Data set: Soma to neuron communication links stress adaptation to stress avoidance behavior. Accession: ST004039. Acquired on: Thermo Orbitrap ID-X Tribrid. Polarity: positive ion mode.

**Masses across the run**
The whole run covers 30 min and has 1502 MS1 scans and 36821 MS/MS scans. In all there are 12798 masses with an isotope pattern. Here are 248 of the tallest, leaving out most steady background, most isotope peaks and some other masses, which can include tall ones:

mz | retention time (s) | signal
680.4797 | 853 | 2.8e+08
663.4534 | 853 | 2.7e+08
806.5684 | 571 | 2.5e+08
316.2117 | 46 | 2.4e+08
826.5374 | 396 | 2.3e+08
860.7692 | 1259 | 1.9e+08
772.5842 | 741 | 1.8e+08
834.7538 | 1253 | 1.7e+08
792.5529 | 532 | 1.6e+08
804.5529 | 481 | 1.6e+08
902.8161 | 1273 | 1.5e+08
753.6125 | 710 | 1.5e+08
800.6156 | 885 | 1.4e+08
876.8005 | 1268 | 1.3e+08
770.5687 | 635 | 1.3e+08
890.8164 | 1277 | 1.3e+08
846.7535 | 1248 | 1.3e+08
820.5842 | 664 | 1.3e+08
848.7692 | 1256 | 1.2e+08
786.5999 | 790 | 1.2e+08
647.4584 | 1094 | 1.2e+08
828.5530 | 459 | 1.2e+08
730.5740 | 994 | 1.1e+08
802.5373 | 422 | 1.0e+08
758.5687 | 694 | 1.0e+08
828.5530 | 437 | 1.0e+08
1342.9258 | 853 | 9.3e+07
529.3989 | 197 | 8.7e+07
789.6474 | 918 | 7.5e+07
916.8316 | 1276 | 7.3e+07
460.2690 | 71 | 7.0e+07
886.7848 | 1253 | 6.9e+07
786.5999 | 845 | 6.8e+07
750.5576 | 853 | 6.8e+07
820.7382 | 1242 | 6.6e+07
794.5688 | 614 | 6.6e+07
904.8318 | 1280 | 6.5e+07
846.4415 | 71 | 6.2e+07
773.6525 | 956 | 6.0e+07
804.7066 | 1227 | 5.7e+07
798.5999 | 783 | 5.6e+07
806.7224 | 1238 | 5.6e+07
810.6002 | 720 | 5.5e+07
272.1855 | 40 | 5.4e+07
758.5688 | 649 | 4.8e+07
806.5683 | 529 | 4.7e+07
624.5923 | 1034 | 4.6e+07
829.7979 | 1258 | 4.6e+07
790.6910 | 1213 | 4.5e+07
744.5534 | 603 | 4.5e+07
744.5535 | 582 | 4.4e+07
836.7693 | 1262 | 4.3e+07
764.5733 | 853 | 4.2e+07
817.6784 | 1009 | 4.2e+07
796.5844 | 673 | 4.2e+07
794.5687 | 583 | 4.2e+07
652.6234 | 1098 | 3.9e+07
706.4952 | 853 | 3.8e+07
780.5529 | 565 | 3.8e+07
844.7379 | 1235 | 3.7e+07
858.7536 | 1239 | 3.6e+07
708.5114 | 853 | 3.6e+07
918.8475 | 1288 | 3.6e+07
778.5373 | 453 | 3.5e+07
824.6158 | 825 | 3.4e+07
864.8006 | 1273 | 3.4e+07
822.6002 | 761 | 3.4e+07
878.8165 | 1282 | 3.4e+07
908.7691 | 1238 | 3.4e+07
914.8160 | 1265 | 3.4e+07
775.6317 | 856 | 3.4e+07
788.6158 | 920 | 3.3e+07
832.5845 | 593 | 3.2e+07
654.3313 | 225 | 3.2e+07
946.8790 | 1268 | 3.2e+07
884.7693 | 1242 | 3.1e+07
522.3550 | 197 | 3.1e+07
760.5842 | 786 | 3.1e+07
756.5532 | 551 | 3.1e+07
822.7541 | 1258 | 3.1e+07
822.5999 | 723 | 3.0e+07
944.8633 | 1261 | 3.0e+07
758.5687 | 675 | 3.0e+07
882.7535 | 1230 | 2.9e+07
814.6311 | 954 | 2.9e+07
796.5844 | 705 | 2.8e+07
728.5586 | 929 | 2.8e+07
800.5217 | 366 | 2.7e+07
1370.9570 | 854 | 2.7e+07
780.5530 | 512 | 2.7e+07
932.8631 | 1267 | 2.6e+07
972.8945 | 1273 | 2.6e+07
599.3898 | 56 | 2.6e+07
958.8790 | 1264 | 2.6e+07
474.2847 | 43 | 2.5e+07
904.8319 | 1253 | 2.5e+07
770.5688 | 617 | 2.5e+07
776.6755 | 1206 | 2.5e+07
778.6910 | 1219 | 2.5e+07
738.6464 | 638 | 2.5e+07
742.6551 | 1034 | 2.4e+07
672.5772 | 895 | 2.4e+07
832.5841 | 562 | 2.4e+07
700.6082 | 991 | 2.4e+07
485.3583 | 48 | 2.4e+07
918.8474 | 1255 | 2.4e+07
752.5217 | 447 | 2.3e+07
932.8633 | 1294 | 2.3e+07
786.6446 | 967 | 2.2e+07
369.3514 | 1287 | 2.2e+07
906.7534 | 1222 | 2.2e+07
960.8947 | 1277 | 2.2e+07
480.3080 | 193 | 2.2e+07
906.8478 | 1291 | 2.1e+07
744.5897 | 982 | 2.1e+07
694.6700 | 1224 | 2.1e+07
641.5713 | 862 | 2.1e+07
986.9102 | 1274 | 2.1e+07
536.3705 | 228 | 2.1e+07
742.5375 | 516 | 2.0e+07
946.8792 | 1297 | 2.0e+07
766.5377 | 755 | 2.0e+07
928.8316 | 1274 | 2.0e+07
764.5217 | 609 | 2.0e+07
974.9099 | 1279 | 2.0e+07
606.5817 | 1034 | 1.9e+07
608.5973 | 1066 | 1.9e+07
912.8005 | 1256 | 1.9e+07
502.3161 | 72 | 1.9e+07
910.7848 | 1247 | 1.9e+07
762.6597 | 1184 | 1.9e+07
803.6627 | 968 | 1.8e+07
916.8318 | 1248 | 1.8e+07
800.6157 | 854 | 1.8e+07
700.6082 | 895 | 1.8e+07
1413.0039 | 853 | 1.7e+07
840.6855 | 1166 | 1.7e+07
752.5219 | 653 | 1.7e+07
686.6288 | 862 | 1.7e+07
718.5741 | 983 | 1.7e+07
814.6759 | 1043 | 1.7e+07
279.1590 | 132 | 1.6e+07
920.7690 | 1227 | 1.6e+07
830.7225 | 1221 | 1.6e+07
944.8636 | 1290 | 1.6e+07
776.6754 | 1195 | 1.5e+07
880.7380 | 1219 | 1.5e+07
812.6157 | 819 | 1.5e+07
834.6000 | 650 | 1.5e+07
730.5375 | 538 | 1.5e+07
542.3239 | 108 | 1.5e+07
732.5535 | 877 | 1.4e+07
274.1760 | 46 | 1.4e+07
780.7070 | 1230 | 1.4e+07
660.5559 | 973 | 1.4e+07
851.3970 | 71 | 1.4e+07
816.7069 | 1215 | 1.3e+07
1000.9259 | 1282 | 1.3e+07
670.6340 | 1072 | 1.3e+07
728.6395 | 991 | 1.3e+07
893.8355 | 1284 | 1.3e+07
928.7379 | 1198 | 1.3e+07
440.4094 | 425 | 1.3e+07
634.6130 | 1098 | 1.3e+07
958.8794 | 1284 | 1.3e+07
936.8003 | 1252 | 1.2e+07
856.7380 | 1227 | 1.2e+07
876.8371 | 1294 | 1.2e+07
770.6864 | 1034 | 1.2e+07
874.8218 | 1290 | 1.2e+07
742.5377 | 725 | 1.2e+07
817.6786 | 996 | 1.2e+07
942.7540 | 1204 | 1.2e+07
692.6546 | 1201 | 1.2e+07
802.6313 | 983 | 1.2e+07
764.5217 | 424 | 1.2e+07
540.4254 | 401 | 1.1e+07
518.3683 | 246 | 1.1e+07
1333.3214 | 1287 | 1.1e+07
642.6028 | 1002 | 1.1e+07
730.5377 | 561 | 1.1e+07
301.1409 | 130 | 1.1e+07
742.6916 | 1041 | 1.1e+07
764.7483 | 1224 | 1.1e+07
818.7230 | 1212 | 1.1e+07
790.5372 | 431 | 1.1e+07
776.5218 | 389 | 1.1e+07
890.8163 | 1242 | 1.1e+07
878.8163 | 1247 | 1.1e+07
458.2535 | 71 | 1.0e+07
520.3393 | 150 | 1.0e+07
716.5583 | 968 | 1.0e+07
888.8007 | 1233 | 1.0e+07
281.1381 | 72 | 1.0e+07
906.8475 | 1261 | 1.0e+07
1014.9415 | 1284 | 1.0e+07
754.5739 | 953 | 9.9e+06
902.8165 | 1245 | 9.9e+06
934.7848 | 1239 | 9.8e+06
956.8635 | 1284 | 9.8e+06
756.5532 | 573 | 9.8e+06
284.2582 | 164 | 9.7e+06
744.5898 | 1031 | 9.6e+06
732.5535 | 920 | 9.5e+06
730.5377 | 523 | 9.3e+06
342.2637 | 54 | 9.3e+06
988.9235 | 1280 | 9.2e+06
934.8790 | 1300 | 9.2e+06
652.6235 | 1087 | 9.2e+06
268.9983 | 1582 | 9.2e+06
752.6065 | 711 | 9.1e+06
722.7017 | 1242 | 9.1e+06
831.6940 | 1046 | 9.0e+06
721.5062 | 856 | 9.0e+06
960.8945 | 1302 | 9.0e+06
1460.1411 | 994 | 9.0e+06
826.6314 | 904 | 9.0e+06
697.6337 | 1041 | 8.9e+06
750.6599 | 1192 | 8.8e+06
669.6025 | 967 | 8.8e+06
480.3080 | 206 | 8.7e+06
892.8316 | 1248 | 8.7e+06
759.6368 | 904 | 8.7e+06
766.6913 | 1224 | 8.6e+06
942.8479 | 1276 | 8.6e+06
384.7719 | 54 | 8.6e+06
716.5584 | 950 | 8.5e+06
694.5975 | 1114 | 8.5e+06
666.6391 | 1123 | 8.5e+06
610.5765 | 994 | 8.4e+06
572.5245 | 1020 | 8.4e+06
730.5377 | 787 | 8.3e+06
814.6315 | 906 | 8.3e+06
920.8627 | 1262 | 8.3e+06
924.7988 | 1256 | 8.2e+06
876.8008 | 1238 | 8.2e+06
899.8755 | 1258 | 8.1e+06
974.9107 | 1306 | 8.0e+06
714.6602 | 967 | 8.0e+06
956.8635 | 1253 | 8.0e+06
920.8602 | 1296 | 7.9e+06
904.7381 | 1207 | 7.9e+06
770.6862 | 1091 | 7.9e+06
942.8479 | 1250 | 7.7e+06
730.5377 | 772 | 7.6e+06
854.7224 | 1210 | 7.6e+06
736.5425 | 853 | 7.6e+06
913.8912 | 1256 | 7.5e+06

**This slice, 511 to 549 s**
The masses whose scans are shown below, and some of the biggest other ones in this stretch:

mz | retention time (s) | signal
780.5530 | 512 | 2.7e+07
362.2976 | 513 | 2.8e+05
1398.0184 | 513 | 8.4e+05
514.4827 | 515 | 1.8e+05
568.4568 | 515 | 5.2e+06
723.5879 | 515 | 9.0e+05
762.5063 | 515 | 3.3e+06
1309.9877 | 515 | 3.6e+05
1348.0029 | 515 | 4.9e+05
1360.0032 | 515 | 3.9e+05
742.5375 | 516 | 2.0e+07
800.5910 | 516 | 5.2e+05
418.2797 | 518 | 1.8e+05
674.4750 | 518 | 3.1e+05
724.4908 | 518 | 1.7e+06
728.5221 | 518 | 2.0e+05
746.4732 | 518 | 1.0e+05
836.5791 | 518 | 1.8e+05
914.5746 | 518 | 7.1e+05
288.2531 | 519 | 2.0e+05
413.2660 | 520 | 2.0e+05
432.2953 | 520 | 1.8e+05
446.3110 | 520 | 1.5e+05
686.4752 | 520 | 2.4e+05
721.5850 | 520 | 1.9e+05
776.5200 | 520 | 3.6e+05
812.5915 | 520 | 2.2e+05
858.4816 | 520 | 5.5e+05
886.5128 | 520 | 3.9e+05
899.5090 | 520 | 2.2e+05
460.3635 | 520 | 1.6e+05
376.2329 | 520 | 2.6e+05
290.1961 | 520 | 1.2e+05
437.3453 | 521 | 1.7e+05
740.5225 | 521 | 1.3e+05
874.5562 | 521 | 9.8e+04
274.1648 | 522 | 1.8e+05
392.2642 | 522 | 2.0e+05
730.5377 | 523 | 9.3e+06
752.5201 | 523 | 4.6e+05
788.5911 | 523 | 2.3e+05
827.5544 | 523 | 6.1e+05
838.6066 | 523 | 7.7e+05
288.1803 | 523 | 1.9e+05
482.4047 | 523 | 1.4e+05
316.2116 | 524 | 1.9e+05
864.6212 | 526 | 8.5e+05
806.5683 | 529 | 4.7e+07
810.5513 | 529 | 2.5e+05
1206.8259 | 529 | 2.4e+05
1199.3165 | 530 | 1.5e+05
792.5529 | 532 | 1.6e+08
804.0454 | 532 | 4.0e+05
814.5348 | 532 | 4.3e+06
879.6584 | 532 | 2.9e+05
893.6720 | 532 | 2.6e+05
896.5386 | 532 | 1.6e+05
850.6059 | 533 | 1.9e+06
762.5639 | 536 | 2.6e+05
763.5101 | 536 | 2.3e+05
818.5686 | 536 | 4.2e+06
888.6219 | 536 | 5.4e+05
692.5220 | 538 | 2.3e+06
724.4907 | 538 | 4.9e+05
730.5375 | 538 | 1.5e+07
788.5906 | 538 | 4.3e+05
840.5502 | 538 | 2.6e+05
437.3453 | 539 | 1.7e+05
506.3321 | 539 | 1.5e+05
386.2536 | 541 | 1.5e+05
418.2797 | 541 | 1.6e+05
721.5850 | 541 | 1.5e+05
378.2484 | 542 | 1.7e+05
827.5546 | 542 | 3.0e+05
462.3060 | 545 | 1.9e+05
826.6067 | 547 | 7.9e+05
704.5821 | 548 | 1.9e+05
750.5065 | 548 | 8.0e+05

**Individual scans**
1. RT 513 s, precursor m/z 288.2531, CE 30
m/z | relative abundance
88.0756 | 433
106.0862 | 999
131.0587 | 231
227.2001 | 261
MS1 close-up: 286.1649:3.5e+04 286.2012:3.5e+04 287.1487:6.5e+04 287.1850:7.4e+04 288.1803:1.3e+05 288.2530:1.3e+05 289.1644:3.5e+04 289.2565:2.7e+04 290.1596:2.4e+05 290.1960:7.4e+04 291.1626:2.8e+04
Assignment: Lauryl diethanolamide, CCCCCCCCCCCC(=O)N(CCO)CCO or a close isomer (C16H33NO3, [M+H]+). Class: Fatty Acyls.
Structure candidates for C16H33NO3 [M+H]+, most likely first: Lauryl diethanolamide, CCCCCCCCCCCC(=O)N(CCO)CCO (16%) | none of these (84%)
Peaks: m/z 227.2001 C14H27O2+ (C2H7NO lost) | m/z 106.0862 C4H12NO2+ | m/z 88.0756 C4H10NO+

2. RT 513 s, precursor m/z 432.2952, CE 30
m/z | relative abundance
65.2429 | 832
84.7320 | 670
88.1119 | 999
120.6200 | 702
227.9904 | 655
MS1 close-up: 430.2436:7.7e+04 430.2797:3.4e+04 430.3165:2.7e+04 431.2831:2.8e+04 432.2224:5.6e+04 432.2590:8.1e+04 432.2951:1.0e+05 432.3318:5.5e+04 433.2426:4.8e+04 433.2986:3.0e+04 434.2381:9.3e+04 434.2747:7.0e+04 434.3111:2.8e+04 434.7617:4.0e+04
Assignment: Best ion formula, uncertain: C22H42NO7+. This scan alone may not settle the call. Much of the strong signal is not assigned to this ion. The spectrum may be mixed.

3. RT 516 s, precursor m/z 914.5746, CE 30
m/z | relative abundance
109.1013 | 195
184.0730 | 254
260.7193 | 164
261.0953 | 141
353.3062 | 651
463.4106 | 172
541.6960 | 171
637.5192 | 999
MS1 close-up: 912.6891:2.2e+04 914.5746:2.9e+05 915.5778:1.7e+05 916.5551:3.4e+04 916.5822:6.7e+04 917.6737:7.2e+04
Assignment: Ion formula C48H85NO13P+; adduct and structure open.
Peaks: m/z 637.5192 C42H69O4+ | m/z 353.3062 C25H39N+• | m/z 184.0730 C5H15NO4P+ | m/z 109.1013 C8H13+

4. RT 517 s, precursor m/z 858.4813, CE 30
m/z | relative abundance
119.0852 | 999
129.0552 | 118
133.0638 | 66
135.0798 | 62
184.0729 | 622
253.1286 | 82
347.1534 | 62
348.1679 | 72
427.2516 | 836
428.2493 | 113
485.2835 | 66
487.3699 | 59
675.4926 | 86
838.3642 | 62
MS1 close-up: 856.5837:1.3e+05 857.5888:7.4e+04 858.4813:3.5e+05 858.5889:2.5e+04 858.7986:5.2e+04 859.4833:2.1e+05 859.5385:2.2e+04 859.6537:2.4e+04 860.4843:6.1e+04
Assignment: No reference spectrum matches. Formula: undetermined. Fragments with one fitting formula: 135.0798 C9H11O+, 119.0852 C9H11+.

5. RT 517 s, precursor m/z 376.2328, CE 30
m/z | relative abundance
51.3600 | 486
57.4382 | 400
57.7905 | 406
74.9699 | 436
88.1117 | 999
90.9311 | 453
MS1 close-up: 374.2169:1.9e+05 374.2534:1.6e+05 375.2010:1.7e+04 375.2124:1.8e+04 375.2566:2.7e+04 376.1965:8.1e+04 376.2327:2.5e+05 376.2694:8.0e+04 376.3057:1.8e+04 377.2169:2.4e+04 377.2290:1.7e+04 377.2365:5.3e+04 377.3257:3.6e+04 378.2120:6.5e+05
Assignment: Best ion formula, uncertain: C18H34NO7+. This scan alone may not settle the call. Much of the strong signal is not assigned to this ion.

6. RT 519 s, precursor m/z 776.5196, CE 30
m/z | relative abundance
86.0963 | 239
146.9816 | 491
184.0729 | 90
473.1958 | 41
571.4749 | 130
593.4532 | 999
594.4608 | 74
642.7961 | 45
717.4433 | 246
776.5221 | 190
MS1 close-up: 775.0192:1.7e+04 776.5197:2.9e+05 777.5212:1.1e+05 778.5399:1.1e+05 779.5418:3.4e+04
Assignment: A weak lead: PC 34:4, C42H76NO8P, [M+Na]+.
Peaks: m/z 776.5221 C42H76NNaO8P+ (precursor) | m/z 717.4433 C39H67NaO8P+ (C3H9N lost) | m/z 594.4608 C33H66NNaO4P+ | m/z 571.4749 C40H61NO+• | m/z 146.9816 C2H5NaO4P+ | m/z 86.0963 C5H12N+

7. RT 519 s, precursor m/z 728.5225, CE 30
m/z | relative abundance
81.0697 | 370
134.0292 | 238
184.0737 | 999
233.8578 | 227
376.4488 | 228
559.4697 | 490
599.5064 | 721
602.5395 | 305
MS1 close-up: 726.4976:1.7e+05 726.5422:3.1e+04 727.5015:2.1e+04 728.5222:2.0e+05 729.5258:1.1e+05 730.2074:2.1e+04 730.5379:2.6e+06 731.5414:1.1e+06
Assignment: phosphatidylcholine; PC 32:3; C40H74NO8P; [M+H]+.
Peaks: m/z 559.4697 C36H63O4+ | m/z 184.0737 C5H15NO4P+ | m/z 81.0697 C6H9+

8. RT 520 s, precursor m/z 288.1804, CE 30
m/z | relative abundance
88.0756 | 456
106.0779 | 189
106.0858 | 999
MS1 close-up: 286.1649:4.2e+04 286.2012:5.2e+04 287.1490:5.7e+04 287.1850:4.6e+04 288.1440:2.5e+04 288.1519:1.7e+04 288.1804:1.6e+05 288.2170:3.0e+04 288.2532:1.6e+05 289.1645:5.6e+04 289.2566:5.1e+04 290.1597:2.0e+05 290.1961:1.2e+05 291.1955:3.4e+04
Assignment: Ion formula C14H26NO5+; adduct and structure open.
Peaks: m/z 106.0858 C4H12NO2+ | m/z 106.0779 C8H10+• | m/z 88.0756 C4H10NO+

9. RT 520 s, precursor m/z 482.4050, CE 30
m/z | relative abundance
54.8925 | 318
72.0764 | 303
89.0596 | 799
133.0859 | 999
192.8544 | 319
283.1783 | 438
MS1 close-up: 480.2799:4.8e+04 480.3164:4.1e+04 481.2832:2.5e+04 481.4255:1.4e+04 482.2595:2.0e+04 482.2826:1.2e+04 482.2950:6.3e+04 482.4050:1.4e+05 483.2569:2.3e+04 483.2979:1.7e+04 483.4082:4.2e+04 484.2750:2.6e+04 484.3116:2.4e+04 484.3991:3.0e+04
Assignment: Likely formula C25H52O7 ([M+NH4]+, ion C25H56NO7+). This scan alone may not settle the call.
Structure candidates for C25H52O7 [M+NH4]+, most likely first: CCCCCCCCCCCCCOCCOCCOCCOCCOCCOCCO (22%) | CCCCCCCCCCCC(C)OCCOCCOCCOCCOCCOCCO (in silico) (6%) | none of these (72%)

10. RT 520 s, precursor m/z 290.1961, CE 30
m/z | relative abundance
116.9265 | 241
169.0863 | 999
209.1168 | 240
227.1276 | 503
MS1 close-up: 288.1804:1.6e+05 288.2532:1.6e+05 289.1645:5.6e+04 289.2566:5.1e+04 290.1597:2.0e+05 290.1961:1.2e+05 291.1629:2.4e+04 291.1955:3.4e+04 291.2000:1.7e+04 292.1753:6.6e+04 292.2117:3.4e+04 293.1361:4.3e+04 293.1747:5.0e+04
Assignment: Best ion formula, uncertain: C14H28NO5+. This scan alone may not settle the call. Much of the strong signal is not assigned to this ion. The spectrum may be mixed.

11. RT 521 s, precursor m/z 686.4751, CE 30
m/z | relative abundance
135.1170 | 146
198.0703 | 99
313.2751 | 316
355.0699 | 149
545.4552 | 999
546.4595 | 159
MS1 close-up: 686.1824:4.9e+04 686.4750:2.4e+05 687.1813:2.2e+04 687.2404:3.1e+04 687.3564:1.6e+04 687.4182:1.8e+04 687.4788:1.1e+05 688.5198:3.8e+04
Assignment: [M+H]+ of PE 32:3, C37H68NO8P (rule-based lipid annotation).
Peaks: m/z 545.4552 C35H61O4+ | m/z 313.2751 C22H35N+• | m/z 135.1170 C10H15+

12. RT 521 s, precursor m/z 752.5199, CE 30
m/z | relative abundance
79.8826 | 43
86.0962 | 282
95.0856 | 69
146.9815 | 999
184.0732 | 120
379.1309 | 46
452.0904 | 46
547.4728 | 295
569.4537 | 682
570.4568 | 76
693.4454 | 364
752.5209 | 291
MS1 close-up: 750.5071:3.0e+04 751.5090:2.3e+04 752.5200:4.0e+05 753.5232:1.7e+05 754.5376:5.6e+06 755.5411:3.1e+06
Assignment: Likely formula C40H76NO8P ([M+Na]+, ion C40H76NNaO8P+).
Peaks: m/z 752.5209 C40H76NNaO8P+ (precursor) | m/z 693.4454 C37H67NaO8P+ (C3H9N lost) | m/z 146.9815 C2H5NaO4P+ | m/z 95.0856 C7H11+ | m/z 86.0962 C5H12N+

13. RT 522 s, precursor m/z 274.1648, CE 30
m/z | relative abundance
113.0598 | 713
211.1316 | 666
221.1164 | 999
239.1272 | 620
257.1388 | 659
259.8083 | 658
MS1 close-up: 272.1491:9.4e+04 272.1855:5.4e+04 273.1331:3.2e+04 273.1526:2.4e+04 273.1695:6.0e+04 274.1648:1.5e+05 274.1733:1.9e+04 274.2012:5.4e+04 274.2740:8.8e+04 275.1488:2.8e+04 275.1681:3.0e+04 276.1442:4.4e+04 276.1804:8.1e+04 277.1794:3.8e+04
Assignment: Likely formula C13H20O5 ([M+NH4]+, ion C13H24NO5+).
Peaks: m/z 257.1388 C13H21O5+ (NH3 lost) | m/z 239.1272 C13H19O4+ (H2O + NH3 lost) | m/z 221.1164 C13H17O3+ (2 H2O + NH3 lost) | m/z 211.1316 C12H19O3+ (CH5NO2 lost) | m/z 113.0598 C6H9O2+

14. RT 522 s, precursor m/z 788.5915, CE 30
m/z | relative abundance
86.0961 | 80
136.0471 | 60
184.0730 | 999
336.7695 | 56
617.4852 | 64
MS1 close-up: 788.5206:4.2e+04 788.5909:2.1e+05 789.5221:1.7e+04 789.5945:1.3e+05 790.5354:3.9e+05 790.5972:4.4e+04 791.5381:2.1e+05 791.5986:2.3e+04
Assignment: Best ion formula, uncertain: C42H83N3O8P+. This ion alone may not settle the call.
Peaks: m/z 184.0730 C5H15NO4P+ | m/z 86.0961 C5H12N+

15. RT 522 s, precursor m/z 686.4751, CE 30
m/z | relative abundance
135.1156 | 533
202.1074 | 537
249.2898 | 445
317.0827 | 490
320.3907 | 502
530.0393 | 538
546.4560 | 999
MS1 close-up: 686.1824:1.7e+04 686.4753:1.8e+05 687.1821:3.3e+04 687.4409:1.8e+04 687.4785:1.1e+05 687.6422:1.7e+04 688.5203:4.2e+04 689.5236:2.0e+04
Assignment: Best ion formula, uncertain: C37H69NO8P+.
Peaks: m/z 202.1074 C9H16NO4+ | m/z 135.1156 C10H15+

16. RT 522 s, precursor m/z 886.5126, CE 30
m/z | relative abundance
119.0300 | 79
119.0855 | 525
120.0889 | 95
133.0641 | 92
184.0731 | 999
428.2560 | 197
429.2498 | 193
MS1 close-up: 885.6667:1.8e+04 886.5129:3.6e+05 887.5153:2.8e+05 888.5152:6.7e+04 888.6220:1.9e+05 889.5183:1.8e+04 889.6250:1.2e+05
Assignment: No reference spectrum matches. Formula: undetermined. Fragments with one fitting formula: 133.0641 C9H9O+, 119.0855 C9H11+.

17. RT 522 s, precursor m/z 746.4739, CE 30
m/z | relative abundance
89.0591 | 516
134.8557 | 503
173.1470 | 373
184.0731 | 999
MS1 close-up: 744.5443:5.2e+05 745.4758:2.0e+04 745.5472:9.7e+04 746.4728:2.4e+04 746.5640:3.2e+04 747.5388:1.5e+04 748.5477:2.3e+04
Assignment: Ion formula C40H70NNaO8P+; adduct and structure open. This ion alone may not settle the call.

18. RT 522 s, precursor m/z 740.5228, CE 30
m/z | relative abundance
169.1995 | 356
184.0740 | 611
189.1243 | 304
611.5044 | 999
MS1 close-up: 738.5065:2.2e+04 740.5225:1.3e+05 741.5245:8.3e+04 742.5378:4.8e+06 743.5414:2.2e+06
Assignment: Ion formula C41H75NO8P+; adduct and structure open. This scan alone may not settle the call.

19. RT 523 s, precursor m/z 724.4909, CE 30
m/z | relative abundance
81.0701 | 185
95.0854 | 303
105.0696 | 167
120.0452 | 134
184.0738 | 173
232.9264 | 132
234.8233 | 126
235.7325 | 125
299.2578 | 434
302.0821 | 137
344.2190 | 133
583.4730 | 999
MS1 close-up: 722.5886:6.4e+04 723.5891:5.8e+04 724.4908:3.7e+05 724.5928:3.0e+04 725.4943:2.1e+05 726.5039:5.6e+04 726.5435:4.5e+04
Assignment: Ion formula C40H71NO8P+; adduct and structure open.

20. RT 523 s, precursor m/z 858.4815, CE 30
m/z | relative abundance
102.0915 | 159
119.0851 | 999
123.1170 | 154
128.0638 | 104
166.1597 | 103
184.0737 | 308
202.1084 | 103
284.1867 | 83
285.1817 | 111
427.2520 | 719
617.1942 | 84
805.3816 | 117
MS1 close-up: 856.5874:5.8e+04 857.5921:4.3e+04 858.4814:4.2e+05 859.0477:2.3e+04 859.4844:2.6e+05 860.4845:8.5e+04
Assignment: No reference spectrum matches. Formula: undetermined. Fragments with one fitting formula: 123.1170 C9H15+, 119.0851 C9H11+, 102.0915 C5H12NO+.

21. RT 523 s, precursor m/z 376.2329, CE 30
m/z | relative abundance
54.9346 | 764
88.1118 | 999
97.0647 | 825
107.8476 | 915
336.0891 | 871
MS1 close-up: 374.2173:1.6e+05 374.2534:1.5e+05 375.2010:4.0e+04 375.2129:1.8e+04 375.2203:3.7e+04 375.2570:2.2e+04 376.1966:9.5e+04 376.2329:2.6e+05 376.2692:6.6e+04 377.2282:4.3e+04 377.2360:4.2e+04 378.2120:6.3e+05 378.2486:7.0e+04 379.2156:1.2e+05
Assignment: Best ion formula, uncertain: C18H34NO7+. This scan alone may not settle the call. Much of the strong signal is not assigned to this ion.

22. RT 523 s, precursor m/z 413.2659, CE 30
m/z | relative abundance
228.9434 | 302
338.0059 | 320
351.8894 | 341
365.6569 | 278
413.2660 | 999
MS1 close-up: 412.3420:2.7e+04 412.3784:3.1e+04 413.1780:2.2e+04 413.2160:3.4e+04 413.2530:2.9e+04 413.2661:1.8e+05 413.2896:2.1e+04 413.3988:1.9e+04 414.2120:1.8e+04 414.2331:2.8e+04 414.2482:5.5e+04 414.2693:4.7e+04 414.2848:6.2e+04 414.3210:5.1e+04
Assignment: Best ion formula, uncertain: C24H38NaO4+. This scan alone may not settle the call. Much of the strong signal is not assigned to this ion.

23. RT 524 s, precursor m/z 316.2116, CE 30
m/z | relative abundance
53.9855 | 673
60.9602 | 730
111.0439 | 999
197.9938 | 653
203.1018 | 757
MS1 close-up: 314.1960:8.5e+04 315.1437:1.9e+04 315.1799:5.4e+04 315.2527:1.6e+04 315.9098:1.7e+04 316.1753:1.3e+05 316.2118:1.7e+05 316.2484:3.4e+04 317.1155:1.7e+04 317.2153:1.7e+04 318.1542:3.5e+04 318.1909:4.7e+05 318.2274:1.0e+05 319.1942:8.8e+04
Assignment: Best ion formula, uncertain: C16H30NO5+. Much of the strong signal is not assigned to this ion. The spectrum may be mixed.

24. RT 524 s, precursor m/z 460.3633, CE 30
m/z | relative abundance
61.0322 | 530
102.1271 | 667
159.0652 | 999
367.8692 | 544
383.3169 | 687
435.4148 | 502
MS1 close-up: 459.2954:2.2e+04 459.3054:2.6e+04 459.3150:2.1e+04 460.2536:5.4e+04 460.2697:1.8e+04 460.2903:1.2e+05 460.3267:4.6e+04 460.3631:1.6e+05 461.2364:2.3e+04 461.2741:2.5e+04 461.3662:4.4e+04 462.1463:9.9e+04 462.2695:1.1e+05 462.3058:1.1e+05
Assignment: Best ion formula, uncertain: C25H50NO6+. The spectrum may be mixed.

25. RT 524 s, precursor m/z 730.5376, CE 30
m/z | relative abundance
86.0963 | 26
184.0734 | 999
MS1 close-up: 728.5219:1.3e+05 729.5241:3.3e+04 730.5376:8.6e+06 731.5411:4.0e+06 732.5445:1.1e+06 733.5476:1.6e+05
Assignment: Ion formula C40H77NO8P+; adduct and structure open.
Peaks: m/z 184.0734 C5H15NO4P+

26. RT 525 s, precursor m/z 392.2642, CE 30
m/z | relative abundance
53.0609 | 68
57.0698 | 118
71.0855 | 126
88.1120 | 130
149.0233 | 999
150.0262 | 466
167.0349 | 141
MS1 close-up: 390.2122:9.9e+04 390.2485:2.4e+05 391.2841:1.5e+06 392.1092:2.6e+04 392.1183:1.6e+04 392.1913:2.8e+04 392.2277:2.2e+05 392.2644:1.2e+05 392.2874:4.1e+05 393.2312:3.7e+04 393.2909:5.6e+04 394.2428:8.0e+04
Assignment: Best ion formula, uncertain: C19H38NO7+. This ion alone may not settle the call. The spectrum may be mixed.
Peaks: m/z 149.0233 C8H5O3+ | m/z 88.1120 C5H14N+ | m/z 71.0855 C5H11+ | m/z 57.0698 C4H9+

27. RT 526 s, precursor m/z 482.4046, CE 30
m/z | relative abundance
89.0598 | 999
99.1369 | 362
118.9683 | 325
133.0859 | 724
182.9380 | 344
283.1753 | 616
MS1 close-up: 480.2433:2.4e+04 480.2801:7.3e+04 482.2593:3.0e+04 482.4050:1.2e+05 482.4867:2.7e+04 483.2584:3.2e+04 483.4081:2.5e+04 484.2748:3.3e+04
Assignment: Likely formula C25H52O7 ([M+NH4]+, ion C25H56NO7+).
Peaks: m/z 283.1753 C12H27O7+

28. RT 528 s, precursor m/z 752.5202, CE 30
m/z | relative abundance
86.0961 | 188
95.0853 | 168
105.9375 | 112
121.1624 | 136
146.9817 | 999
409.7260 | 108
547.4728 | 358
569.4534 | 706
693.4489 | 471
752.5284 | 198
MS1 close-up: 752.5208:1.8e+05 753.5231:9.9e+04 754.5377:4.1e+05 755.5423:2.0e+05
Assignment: Likely formula C40H76NO8P ([M+Na]+, ion C40H76NNaO8P+).
Peaks: m/z 146.9817 C2H5NaO4P+ | m/z 95.0853 C7H11+ | m/z 86.0961 C5H12N+

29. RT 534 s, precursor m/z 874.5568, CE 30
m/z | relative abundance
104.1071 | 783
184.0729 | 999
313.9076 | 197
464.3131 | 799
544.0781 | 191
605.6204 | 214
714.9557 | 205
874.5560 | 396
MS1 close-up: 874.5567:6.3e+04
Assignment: Ion formula C47H82NNaO10P+; adduct and structure open. This ion alone may not settle the call.
Peaks: m/z 874.5560 C47H82NNaO10P+ (precursor) | m/z 104.1071 C5H14NO+

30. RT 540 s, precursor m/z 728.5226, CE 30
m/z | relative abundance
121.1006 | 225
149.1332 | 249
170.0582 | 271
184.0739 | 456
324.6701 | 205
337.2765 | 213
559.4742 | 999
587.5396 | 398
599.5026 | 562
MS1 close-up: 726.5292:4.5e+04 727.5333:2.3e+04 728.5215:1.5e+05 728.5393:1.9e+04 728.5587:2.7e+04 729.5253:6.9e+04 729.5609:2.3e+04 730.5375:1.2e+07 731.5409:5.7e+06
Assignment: Ion formula C40H75NO8P+; adduct and structure open.
Peaks: m/z 599.5026 C39H67O4+ | m/z 587.5396 C39H71O3+ | m/z 559.4742 C39H61NO+• | m/z 337.2765 C24H35N+• | m/z 184.0739 C5H15NO4P+ | m/z 170.0582 C4H13NO4P+ | m/z 121.1006 C9H13+

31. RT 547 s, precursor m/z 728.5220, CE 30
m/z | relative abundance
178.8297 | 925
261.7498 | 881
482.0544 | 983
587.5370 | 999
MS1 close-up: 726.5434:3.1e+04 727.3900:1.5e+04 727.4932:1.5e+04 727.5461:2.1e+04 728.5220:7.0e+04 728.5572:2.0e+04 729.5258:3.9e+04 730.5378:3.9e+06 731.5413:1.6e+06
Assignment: Best ion formula, uncertain: C40H75NO8P+. This scan alone may not settle the call. Much of the strong signal is not assigned to this ion.

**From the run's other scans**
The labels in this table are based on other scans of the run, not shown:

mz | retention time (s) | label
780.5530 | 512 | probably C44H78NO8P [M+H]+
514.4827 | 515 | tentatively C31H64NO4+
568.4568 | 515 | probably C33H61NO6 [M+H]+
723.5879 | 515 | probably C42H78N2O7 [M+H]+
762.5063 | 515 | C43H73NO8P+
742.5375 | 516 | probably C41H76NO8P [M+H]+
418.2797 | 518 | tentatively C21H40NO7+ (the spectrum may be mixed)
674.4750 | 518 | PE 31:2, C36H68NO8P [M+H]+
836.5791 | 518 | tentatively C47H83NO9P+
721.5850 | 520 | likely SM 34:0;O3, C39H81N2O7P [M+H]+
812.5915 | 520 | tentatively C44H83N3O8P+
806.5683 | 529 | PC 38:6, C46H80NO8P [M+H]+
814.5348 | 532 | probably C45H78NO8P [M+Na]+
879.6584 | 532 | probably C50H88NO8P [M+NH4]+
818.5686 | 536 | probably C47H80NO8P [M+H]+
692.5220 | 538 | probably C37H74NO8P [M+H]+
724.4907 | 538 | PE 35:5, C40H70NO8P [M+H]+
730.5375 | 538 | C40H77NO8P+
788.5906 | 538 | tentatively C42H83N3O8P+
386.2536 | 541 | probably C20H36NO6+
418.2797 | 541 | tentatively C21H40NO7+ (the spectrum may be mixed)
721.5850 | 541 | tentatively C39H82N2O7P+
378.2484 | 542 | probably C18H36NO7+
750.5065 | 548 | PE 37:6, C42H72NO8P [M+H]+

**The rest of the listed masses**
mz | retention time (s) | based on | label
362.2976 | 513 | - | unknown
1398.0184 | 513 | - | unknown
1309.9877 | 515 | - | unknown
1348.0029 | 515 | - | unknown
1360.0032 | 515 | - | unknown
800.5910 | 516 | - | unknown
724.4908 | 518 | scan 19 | probably C40H71NO8P+
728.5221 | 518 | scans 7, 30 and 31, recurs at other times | PC 32:3, C40H74NO8P [M+H]+ (perhaps background, or a peak's tail)
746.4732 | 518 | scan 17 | probably C40H70NNaO8P+
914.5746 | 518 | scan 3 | C48H85NO13P+
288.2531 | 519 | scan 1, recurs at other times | Lauryl diethanolamide or an isomer, C16H33NO3 [M+H]+, usually a lab contaminant (perhaps background, or a peak's tail)
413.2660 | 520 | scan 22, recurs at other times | tentatively C24H38NaO4+ (the spectrum may be mixed) (perhaps background, or a peak's tail)
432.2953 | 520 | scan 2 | tentatively C22H42NO7+ (the spectrum may be mixed)
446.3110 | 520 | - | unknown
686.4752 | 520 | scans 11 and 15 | PE 32:3, C37H68NO8P [M+H]+
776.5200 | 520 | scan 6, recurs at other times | tentatively PC 34:4, C42H76NO8P [M+Na]+ (perhaps background, or a peak's tail)
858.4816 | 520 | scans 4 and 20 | unknown
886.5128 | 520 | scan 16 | unknown
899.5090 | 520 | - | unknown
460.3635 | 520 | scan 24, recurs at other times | tentatively C25H50NO6+ (the spectrum may be mixed) (perhaps background, or a peak's tail)
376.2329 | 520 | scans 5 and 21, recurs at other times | tentatively C18H34NO7+ (the spectrum may be mixed) (perhaps background, or a peak's tail)
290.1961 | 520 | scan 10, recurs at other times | tentatively C14H28NO5+ (the spectrum may be mixed) (perhaps background, or a peak's tail)
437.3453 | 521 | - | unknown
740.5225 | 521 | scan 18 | probably C41H75NO8P+
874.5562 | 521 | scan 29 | probably C47H82NNaO10P+
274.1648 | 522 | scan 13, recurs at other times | probably C13H20O5 [M+NH4]+ (perhaps background, or a peak's tail)
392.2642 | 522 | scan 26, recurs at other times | tentatively C19H38NO7+ (the spectrum may be mixed) (perhaps background, or a peak's tail)
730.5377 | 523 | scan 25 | C40H77NO8P+
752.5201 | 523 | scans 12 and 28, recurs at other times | probably C40H76NO8P [M+Na]+ (perhaps background, or a peak's tail)
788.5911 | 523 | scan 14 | tentatively C42H83N3O8P+
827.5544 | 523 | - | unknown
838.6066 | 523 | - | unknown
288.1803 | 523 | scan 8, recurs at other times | C14H26NO5+ (perhaps background, or a peak's tail)
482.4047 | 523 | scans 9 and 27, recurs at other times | probably C25H52O7 [M+NH4]+ (perhaps background, or a peak's tail)
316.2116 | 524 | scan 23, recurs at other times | tentatively C16H30NO5+ (the spectrum may be mixed) (perhaps background, or a peak's tail)
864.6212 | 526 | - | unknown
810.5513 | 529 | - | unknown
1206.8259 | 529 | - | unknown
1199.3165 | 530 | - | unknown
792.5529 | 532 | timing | probably [M+H]+ of the molecule that gives 814.5348 (C45H78NO8P)
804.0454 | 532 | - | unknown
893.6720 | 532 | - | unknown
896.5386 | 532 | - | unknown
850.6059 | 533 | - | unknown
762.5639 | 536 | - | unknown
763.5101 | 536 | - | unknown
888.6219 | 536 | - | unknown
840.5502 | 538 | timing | probably [M+Na]+ of the molecule that gives 818.5686 (C47H80NO8P)
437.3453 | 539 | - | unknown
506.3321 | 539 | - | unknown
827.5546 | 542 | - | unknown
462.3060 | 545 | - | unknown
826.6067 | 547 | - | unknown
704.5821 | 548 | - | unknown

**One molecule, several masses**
- At 532 s, 2 masses probably come from one molecule, C45H78NO8P: 814.5348 [M+Na]+ and 792.5529 [M+H]+.
- At 536 s, 2 masses probably come from one molecule, C47H80NO8P: 818.5686 [M+H]+ and 840.5502 [M+Na]+.